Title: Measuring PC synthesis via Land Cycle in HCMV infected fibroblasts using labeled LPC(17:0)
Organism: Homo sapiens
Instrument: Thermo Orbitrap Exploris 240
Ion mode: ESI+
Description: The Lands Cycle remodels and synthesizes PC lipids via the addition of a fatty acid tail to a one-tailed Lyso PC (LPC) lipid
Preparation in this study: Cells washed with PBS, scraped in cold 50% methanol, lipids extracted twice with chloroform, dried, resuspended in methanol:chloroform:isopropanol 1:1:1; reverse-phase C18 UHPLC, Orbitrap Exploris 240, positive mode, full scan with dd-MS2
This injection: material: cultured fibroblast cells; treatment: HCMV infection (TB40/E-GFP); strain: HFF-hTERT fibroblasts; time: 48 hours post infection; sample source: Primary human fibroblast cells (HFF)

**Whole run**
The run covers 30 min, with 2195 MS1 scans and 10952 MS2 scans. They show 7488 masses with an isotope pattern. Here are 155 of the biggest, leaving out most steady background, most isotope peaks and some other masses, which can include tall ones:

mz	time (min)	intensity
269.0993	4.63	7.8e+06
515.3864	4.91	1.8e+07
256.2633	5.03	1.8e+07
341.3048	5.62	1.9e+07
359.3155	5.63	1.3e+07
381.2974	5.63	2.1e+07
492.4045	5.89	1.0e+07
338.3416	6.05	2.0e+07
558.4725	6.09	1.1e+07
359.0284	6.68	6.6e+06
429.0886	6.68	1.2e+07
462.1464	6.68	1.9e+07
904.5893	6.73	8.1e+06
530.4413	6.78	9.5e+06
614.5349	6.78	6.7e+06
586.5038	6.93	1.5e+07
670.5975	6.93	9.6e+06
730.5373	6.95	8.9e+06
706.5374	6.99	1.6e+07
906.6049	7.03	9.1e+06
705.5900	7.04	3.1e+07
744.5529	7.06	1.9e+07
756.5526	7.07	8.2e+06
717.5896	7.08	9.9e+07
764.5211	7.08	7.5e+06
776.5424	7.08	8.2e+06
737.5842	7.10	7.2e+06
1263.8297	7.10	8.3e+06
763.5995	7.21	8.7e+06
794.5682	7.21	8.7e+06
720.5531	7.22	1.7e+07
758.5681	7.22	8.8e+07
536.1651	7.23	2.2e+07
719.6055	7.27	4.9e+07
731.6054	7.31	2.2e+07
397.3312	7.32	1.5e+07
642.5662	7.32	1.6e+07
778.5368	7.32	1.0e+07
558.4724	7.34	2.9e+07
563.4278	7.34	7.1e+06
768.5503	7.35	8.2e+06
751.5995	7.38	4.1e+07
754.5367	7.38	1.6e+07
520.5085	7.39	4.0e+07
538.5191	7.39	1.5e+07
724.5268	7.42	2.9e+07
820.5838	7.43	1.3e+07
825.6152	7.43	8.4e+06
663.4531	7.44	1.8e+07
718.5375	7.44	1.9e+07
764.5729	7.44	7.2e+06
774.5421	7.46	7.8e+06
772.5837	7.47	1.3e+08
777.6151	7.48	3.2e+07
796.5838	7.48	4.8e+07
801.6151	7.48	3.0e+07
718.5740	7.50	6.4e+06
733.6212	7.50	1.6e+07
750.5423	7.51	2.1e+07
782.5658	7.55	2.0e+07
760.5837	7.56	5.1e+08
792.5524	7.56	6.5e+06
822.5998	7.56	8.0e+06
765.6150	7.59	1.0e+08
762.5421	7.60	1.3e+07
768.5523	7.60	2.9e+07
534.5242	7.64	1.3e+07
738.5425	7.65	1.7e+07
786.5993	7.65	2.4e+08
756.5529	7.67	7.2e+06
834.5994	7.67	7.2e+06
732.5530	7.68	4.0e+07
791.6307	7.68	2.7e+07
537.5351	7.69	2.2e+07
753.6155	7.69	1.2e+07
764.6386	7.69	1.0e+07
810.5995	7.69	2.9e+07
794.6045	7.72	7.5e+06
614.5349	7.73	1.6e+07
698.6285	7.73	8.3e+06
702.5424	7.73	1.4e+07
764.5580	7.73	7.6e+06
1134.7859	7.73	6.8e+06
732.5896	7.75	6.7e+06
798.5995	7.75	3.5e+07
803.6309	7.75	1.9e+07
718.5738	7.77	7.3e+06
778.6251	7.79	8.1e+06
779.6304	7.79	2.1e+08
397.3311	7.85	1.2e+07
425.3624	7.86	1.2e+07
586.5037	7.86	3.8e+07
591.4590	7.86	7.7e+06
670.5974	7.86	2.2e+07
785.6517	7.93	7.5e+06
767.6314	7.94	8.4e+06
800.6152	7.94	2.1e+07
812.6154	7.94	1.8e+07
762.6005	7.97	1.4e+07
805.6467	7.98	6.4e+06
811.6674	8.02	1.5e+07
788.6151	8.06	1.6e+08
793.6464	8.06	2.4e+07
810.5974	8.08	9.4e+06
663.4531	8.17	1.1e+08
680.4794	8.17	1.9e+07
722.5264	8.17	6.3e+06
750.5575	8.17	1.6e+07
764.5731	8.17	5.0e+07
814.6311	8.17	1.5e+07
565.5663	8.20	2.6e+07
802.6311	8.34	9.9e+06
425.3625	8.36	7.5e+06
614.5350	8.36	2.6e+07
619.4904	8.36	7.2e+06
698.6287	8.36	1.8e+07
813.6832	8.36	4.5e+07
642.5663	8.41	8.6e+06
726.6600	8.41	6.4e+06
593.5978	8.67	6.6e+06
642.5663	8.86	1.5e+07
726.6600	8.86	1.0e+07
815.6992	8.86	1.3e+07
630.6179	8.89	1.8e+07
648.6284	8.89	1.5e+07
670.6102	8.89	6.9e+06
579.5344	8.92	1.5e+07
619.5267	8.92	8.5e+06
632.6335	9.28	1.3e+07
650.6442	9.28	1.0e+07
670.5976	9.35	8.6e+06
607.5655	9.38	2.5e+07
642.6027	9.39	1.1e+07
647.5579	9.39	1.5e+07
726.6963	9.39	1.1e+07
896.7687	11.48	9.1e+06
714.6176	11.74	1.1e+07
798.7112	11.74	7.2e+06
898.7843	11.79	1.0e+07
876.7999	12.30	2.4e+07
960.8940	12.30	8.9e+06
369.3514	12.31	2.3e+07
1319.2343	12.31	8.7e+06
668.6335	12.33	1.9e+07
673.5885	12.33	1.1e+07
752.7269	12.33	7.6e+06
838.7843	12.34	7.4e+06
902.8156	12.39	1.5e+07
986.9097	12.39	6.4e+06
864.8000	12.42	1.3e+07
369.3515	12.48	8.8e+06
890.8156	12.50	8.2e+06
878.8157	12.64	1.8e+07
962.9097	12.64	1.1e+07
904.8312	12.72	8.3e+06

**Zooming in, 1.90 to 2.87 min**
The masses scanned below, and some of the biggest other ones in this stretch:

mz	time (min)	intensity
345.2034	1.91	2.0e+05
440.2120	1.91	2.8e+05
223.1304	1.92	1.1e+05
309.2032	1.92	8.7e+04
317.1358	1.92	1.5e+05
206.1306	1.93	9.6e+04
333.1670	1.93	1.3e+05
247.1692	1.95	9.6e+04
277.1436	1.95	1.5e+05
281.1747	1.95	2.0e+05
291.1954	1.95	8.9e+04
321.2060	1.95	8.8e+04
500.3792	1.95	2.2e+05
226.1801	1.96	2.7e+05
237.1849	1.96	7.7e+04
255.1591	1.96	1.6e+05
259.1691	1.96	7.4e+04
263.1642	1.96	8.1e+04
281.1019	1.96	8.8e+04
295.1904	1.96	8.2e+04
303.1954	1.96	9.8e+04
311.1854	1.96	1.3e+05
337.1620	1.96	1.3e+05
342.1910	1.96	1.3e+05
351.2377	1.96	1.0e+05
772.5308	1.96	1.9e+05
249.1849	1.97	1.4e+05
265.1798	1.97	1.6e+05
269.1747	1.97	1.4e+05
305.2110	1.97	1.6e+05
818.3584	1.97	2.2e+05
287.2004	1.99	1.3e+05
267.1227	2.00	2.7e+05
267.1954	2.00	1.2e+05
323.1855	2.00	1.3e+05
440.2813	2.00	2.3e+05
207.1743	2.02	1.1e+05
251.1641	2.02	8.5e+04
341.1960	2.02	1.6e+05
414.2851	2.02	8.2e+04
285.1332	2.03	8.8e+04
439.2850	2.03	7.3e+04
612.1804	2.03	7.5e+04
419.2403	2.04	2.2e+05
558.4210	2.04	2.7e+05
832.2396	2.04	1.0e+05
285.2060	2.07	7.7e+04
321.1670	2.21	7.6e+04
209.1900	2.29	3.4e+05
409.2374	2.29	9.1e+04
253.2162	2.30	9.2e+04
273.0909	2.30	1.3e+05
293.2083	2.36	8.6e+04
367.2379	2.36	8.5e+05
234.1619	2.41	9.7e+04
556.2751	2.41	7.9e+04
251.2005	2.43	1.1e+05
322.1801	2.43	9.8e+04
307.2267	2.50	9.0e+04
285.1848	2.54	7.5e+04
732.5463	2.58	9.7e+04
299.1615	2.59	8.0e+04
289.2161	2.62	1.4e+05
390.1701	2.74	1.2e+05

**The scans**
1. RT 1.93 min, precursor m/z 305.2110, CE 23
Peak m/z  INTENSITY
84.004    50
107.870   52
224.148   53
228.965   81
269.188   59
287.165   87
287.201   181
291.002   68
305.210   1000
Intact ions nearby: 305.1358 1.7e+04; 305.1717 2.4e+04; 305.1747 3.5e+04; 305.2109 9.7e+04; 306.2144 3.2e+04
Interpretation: Tentatively 7a hydroxy dhea, CC12CCC3C(C(O)C=C4CC(O)CCC43C)C1CCC2=O (C19H28O3, [M+H]+).

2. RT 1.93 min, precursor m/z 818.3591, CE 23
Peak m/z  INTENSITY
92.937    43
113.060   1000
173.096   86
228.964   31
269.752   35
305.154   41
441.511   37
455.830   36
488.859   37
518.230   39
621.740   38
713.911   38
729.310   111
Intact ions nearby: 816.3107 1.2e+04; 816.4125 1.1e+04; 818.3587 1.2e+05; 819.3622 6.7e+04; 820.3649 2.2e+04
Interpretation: Best ion formula, uncertain: C41H56NO16+.
Peaks: 729.310 C38H49O14+ loss of C3H7NO2; 305.154 C21H21O2+; 173.096 C12H13O+; 113.060 C6H9O2+

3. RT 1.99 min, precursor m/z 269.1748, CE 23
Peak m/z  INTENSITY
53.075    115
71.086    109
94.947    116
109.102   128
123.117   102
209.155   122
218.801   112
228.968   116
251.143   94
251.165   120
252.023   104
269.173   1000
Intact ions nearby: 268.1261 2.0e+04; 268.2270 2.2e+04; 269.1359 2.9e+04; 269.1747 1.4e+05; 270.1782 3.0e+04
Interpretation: Best ion formula, uncertain: C15H25O4+.

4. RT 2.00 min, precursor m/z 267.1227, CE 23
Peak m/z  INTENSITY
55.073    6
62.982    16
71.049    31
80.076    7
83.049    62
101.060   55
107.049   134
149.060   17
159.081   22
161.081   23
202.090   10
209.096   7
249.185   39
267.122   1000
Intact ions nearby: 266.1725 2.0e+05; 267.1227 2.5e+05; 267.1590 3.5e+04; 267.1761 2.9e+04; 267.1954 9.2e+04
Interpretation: C14H19O5+; most likely C14H18O5 as [M+H]+. No structure assigned.
Structure candidates for C14H18O5 [M+H]+, most likely first: COC1CC(O)C2OC(c3ccccc3)OCC2O1: 0.09; Methyl 4,6-O-benzylidene-3-deoxy-a-glucopyranoside, COC1OC2COC(c3ccccc3)OC2CC1O: 0.08; CC1OC2COC(c3ccccc3)OC2C(O)C1O: 0.05; O=C(CCc1ccc(O)cc1)OCC1(CO)COC1 (in silico): 0.04; [5-(hydroxymethyl)-2-phenyl-1,3-dioxan-5-yl]methyl acetate, CC(=O)OCC1(CO)COC(c2ccccc2)OC1 (in silico): 0.03; none of these: 0.71
Peaks: 267.122 precursor; 161.081 C7H13O4+; 159.081 C11H11O+; 149.060 C9H9O2+; 107.049 C7H7O+; 101.060 C5H9O2+; 83.049 C5H7O+; 71.049 C4H7O+

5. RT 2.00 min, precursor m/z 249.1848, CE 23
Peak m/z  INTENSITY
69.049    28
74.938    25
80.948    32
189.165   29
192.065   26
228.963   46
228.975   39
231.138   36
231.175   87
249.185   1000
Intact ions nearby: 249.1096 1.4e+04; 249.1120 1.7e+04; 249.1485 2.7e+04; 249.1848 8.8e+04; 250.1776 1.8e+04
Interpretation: Best ion formula, uncertain: C16H25O2+.

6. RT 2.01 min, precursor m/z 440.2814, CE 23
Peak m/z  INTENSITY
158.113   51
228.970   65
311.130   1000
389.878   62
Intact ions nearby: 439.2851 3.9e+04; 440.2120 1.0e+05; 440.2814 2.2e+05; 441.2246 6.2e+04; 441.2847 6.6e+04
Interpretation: Best ion formula, uncertain: C25H35FN5O+.
Peaks: 311.130 C17H16FN4O+

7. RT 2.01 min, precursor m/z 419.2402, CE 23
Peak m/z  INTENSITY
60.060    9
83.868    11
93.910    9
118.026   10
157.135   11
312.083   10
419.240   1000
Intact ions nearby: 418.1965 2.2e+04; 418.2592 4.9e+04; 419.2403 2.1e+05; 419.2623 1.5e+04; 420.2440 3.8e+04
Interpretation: Best ion formula, uncertain: C22H36NaO6+. Another ion of the same compound would help confirm this.

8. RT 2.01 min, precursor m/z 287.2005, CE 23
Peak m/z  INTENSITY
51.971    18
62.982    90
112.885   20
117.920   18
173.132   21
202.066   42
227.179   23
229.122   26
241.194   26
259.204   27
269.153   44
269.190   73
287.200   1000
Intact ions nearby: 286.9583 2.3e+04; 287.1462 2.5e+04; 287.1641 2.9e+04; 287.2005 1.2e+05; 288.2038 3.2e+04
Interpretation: Best ion formula, uncertain: C19H27O2+.

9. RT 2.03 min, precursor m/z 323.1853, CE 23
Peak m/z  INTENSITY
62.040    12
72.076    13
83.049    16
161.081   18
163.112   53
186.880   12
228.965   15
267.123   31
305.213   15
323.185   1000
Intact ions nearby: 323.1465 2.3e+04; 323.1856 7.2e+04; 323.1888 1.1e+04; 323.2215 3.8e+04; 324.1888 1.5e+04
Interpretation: Best ion formula, uncertain: C18H27O5+. A better scan would help confirm this. The spectrum may be mixed.
Peaks: 323.185 precursor; 267.123 C14H19O5+ loss of C4H8; 163.112 C11H15O+; 161.081 C7H13O4+; 83.049 C5H7O+

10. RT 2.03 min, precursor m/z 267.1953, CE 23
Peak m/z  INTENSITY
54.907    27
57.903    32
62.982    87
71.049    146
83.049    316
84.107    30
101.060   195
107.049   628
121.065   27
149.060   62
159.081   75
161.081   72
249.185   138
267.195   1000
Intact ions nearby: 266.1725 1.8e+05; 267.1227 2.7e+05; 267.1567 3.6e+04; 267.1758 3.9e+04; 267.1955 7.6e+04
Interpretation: Best ion formula, uncertain: C16H27O3+. The spectrum may be mixed.
Peaks: 267.195 precursor; 249.185 C16H25O2+ loss of H2O; 121.065 C8H9O+; 107.049 C7H7O+; 101.060 C5H9O2+; 83.049 C5H7O+; 71.049 C4H7O+

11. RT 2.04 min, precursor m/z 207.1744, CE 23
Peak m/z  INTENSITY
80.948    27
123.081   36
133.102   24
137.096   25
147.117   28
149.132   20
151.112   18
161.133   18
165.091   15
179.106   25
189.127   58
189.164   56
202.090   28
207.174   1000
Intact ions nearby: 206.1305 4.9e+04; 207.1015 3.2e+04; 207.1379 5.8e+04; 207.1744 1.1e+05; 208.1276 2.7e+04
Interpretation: Ion formula C14H23O+; adduct and structure open.
Structure candidates for C14H22O [M+H]+, most likely first: Cashmeran, CC1C(C)(C)C2=C(C(=O)CCC2)C1(C)C: 0.12; 2,2,5-trimethyl-octahydro-1H-2,4a-methanonapthalen-8-one, CC1CC23CC1C(=O)C2CCCC3(C)C: 0.03; none of these: 0.85
Peaks: 207.174 precursor; 189.164 C14H21+ loss of H2O; 161.133 C12H17+ loss of C2H6O; 151.112 C10H15O+ loss of C4H8; 149.132 C11H17+ loss of C3H6O; 147.117 C11H15+ loss of C3H8O; 137.096 C9H13O+ loss of C5H10; 133.102 C10H13+ loss of C4H10O; 123.081 C8H11O+ loss of C6H12

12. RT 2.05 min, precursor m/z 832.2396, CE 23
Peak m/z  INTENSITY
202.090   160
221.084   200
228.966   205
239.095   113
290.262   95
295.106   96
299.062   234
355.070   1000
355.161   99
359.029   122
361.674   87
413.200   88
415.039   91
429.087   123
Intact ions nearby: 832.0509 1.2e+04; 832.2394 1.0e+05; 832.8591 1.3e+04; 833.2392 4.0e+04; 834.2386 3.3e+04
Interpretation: Likely siloxane background ion.

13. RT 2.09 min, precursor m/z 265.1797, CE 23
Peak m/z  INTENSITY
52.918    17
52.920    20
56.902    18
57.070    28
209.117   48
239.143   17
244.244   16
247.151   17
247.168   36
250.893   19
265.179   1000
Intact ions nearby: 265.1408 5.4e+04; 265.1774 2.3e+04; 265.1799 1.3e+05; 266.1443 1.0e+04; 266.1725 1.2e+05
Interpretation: Best ion formula, uncertain: C16H25O3+.

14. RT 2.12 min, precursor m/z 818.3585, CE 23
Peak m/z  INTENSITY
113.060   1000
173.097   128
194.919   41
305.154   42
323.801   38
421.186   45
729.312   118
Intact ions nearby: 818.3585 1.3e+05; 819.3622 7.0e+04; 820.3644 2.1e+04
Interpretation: Best ion formula, uncertain: C41H56NO16+.
Peaks: 729.312 C38H49O14+ loss of C3H7NO2; 421.186 C22H29O8+; 305.154 C21H21O2+; 173.097 C12H13O+; 113.060 C6H9O2+

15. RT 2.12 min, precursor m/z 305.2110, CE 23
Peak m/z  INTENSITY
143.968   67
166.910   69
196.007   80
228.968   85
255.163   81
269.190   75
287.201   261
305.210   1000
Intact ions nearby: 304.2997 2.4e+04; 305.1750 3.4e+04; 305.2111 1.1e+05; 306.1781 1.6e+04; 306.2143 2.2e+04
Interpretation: Tentatively 7a hydroxy dhea, CC12CCC3C(C(O)C=C4CC(O)CCC43C)C1CCC2=O (C19H28O3, [M+H]+).

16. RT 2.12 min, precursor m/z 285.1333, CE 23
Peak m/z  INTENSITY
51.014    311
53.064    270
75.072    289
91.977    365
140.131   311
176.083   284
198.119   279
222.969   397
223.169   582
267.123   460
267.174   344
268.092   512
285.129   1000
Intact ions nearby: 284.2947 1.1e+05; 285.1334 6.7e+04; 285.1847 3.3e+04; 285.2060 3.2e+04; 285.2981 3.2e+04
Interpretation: Ion formula C14H21O6+; adduct and structure open. A better scan would help confirm this. The spectrum may be mixed.

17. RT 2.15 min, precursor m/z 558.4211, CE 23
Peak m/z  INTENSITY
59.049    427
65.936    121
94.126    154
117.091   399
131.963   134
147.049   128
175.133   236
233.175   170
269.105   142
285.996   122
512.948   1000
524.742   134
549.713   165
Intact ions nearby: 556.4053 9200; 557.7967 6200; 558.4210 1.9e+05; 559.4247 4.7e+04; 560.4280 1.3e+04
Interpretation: Best ion formula, uncertain: C27H60NO10+. Much of the strong signal is not assigned to this ion.

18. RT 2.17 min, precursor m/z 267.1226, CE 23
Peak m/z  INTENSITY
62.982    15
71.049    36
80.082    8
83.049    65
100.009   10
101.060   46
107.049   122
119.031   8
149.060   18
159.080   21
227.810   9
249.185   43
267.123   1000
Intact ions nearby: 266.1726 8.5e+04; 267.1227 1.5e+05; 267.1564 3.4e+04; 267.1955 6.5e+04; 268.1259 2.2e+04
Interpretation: C14H19O5+; most likely C14H18O5 as [M+H]+. No structure assigned. The spectrum may be mixed.
Structure candidates for C14H18O5 [M+H]+, most likely first: COC1CC(O)C2OC(c3ccccc3)OCC2O1: 0.09; Methyl 4,6-O-benzylidene-3-deoxy-a-glucopyranoside, COC1OC2COC(c3ccccc3)OC2CC1O: 0.08; CC1OC2COC(c3ccccc3)OC2C(O)C1O: 0.05; O=C(CCc1ccc(O)cc1)OCC1(CO)COC1 (in silico): 0.04; [5-(hydroxymethyl)-2-phenyl-1,3-dioxan-5-yl]methyl acetate, CC(=O)OCC1(CO)COC(c2ccccc2)OC1 (in silico): 0.03; none of these: 0.71
Peaks: 267.123 precursor; 159.080 C11H11O+; 149.060 C9H9O2+; 107.049 C7H7O+; 101.060 C5H9O2+; 83.049 C5H7O+; 71.049 C4H7O+

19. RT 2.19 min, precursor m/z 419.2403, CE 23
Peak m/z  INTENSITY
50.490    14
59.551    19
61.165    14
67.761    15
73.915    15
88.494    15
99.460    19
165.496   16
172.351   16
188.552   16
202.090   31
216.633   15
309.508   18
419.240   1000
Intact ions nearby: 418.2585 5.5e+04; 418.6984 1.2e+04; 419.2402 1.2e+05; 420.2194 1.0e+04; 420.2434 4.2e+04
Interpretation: Best ion formula, uncertain: C22H36NaO6+. Another ion of the same compound would help confirm this.

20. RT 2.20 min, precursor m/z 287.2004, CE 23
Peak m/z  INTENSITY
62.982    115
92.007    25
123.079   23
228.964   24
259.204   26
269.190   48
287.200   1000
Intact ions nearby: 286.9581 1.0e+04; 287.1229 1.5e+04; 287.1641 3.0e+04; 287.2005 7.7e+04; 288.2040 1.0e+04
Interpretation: Best ion formula, uncertain: C19H27O2+. A better scan would help confirm this.

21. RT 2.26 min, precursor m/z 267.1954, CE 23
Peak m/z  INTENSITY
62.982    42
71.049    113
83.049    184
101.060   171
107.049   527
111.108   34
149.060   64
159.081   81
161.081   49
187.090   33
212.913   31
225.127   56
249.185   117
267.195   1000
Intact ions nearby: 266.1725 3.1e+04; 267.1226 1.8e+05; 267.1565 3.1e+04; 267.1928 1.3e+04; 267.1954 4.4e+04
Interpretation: Best ion formula, uncertain: C16H27O3+. The spectrum may be mixed.
Peaks: 267.195 precursor; 249.185 C16H25O2+ loss of H2O; 107.049 C7H7O+; 101.060 C5H9O2+; 83.049 C5H7O+; 71.049 C4H7O+

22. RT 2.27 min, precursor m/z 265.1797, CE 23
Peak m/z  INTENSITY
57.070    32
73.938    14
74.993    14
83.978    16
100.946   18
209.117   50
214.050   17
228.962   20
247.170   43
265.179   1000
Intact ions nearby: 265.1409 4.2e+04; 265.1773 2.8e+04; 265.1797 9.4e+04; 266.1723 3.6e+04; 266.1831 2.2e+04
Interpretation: Best ion formula, uncertain: C16H25O3+. A better scan would help confirm this.
Structure candidates for C16H24O3 [M+H]+, most likely first: (3,5-ditert-butylphenyl) methyl carbonate, COC(=O)Oc1cc(C(C)(C)C)cc(C(C)(C)C)c1: 0.11; Methyl 3,5-di-tert-butyl-4-hydroxybenzoate, COC(=O)c1cc(C(C)(C)C)c(O)c(C(C)(C)C)c1: 0.07; none of these: 0.82
Peaks: 265.179 precursor; 247.170 C16H23O2+ loss of H2O; 209.117 C12H17O3+ loss of C4H8; 57.070 C4H9+

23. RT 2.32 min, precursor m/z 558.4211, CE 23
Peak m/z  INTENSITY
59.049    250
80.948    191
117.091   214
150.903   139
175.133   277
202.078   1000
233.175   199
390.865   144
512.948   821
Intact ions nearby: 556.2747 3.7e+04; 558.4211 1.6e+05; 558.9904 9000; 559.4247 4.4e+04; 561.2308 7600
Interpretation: Best ion formula, uncertain: C27H60NO10+.

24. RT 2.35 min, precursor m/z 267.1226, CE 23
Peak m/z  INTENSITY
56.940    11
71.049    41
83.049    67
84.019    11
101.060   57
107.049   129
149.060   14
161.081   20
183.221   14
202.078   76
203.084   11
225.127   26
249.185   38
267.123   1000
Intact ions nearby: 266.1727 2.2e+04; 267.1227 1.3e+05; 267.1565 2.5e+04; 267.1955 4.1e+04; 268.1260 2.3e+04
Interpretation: C14H19O5+; most likely C14H18O5 as [M+H]+. No structure assigned. The spectrum may be mixed.
Structure candidates for C14H18O5 [M+H]+, most likely first: COC1CC(O)C2OC(c3ccccc3)OCC2O1: 0.09; Methyl 4,6-O-benzylidene-3-deoxy-a-glucopyranoside, COC1OC2COC(c3ccccc3)OC2CC1O: 0.08; CC1OC2COC(c3ccccc3)OC2C(O)C1O: 0.05; O=C(CCc1ccc(O)cc1)OCC1(CO)COC1 (in silico): 0.04; [5-(hydroxymethyl)-2-phenyl-1,3-dioxan-5-yl]methyl acetate, CC(=O)OCC1(CO)COC(c2ccccc2)OC1 (in silico): 0.03; none of these: 0.71
Peaks: 267.123 precursor; 161.081 C7H13O4+; 149.060 C9H9O2+; 107.049 C7H7O+; 101.060 C5H9O2+; 83.049 C5H7O+; 71.049 C4H7O+

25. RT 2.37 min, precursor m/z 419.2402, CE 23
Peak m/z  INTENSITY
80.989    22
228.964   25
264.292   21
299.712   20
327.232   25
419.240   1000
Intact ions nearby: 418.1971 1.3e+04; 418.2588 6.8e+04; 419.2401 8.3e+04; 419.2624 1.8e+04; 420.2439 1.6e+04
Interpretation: Best ion formula, uncertain: C22H36NaO6+. Another ion of the same compound would help confirm this.

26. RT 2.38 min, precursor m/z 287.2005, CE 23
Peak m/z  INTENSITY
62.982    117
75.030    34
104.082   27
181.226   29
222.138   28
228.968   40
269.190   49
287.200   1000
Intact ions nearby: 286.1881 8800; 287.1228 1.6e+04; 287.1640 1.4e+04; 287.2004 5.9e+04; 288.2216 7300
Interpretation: Best ion formula, uncertain: C19H27O2+. A better scan would help confirm this.

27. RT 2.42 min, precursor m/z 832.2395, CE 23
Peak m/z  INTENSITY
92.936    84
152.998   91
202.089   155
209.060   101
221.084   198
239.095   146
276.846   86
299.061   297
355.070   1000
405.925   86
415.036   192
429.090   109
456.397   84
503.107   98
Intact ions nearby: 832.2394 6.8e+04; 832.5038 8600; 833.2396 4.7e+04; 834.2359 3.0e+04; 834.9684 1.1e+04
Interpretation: Likely siloxane background ion. A better scan would help confirm this.

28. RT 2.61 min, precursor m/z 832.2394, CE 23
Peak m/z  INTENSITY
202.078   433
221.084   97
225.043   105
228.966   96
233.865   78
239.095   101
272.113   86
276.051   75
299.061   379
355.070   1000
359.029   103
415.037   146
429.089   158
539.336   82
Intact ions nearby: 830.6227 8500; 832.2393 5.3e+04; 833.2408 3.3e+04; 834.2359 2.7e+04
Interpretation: Likely siloxane background ion.

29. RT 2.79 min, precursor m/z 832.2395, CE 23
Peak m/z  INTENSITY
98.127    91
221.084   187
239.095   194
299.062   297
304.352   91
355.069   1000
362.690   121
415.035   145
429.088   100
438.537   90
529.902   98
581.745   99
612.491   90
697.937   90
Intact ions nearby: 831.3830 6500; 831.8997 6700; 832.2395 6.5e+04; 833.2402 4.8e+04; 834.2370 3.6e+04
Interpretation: Likely siloxane background ion.

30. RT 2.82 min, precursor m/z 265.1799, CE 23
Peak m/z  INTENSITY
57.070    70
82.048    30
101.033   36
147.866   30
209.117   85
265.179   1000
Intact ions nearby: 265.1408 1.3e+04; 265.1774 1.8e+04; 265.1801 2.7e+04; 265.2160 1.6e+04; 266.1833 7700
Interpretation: Best ion formula, uncertain: C16H25O3+. The spectrum may be mixed.
Structure candidates for C16H24O3 [M+H]+, most likely first: Methyl 3,5-di-tert-butyl-4-hydroxybenzoate, COC(=O)c1cc(C(C)(C)C)c(O)c(C(C)(C)C)c1: 0.28; CCCC1Oc2c(cc(OC)cc2C(C)(C)C)C1O: 0.04; none of these: 0.68
Peaks: 265.179 precursor; 209.117 C12H17O3+ loss of C4H8; 57.070 C4H9+

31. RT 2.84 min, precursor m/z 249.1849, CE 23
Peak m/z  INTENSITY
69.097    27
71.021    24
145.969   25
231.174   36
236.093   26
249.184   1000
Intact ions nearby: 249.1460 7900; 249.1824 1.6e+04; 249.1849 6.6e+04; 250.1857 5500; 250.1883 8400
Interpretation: Best ion formula, uncertain: C16H25O2+.

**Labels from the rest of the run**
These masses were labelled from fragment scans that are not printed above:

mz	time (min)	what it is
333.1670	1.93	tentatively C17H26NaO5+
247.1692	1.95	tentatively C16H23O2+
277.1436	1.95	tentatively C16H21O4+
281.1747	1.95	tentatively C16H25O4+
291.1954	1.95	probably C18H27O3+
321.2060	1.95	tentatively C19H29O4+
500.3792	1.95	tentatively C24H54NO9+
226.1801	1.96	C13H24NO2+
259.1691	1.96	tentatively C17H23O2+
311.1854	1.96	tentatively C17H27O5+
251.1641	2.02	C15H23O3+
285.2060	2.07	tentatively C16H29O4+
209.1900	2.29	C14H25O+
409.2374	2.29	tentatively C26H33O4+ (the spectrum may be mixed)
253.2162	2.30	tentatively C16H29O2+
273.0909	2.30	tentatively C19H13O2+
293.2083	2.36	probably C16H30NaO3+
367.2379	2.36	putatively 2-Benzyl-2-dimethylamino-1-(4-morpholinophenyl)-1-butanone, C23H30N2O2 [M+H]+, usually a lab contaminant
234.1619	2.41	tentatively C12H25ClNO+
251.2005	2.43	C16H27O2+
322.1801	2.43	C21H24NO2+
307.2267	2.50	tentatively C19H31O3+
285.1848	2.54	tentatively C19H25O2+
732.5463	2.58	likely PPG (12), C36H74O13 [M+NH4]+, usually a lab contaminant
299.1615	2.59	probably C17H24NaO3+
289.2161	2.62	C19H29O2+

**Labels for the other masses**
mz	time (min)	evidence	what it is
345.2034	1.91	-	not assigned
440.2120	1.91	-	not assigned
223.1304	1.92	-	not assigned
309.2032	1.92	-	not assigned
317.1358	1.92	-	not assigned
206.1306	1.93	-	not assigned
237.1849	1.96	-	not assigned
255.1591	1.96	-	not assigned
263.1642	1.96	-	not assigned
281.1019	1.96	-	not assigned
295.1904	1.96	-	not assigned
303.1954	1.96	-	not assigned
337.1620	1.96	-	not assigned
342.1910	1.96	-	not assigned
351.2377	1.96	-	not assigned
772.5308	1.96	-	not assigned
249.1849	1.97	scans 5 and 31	tentatively C16H25O2+
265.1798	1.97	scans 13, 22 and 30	tentatively C16H25O3+
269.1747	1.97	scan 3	tentatively C15H25O4+
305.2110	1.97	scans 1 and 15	tentatively 7a hydroxy dhea, C19H28O3 [M+H]+
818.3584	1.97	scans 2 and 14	tentatively C41H56NO16+
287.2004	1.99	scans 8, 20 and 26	tentatively C19H27O2+
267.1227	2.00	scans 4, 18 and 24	probably C14H18O5 [M+H]+
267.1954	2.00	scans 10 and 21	tentatively C16H27O3+ (the spectrum may be mixed)
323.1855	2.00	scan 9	tentatively C18H27O5+ (the spectrum may be mixed)
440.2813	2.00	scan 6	tentatively C25H35FN5O+
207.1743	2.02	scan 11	C14H23O+
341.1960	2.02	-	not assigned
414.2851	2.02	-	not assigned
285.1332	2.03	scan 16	probably C14H21O6+ (the spectrum may be mixed)
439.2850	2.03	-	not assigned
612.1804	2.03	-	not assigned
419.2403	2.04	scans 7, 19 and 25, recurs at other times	tentatively C22H36NaO6+ (perhaps background, or a peak's tail)
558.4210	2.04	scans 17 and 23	tentatively C27H60NO10+ (the spectrum may be mixed)
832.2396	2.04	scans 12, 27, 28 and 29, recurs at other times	probably a siloxane background ion (perhaps background, or a peak's tail)
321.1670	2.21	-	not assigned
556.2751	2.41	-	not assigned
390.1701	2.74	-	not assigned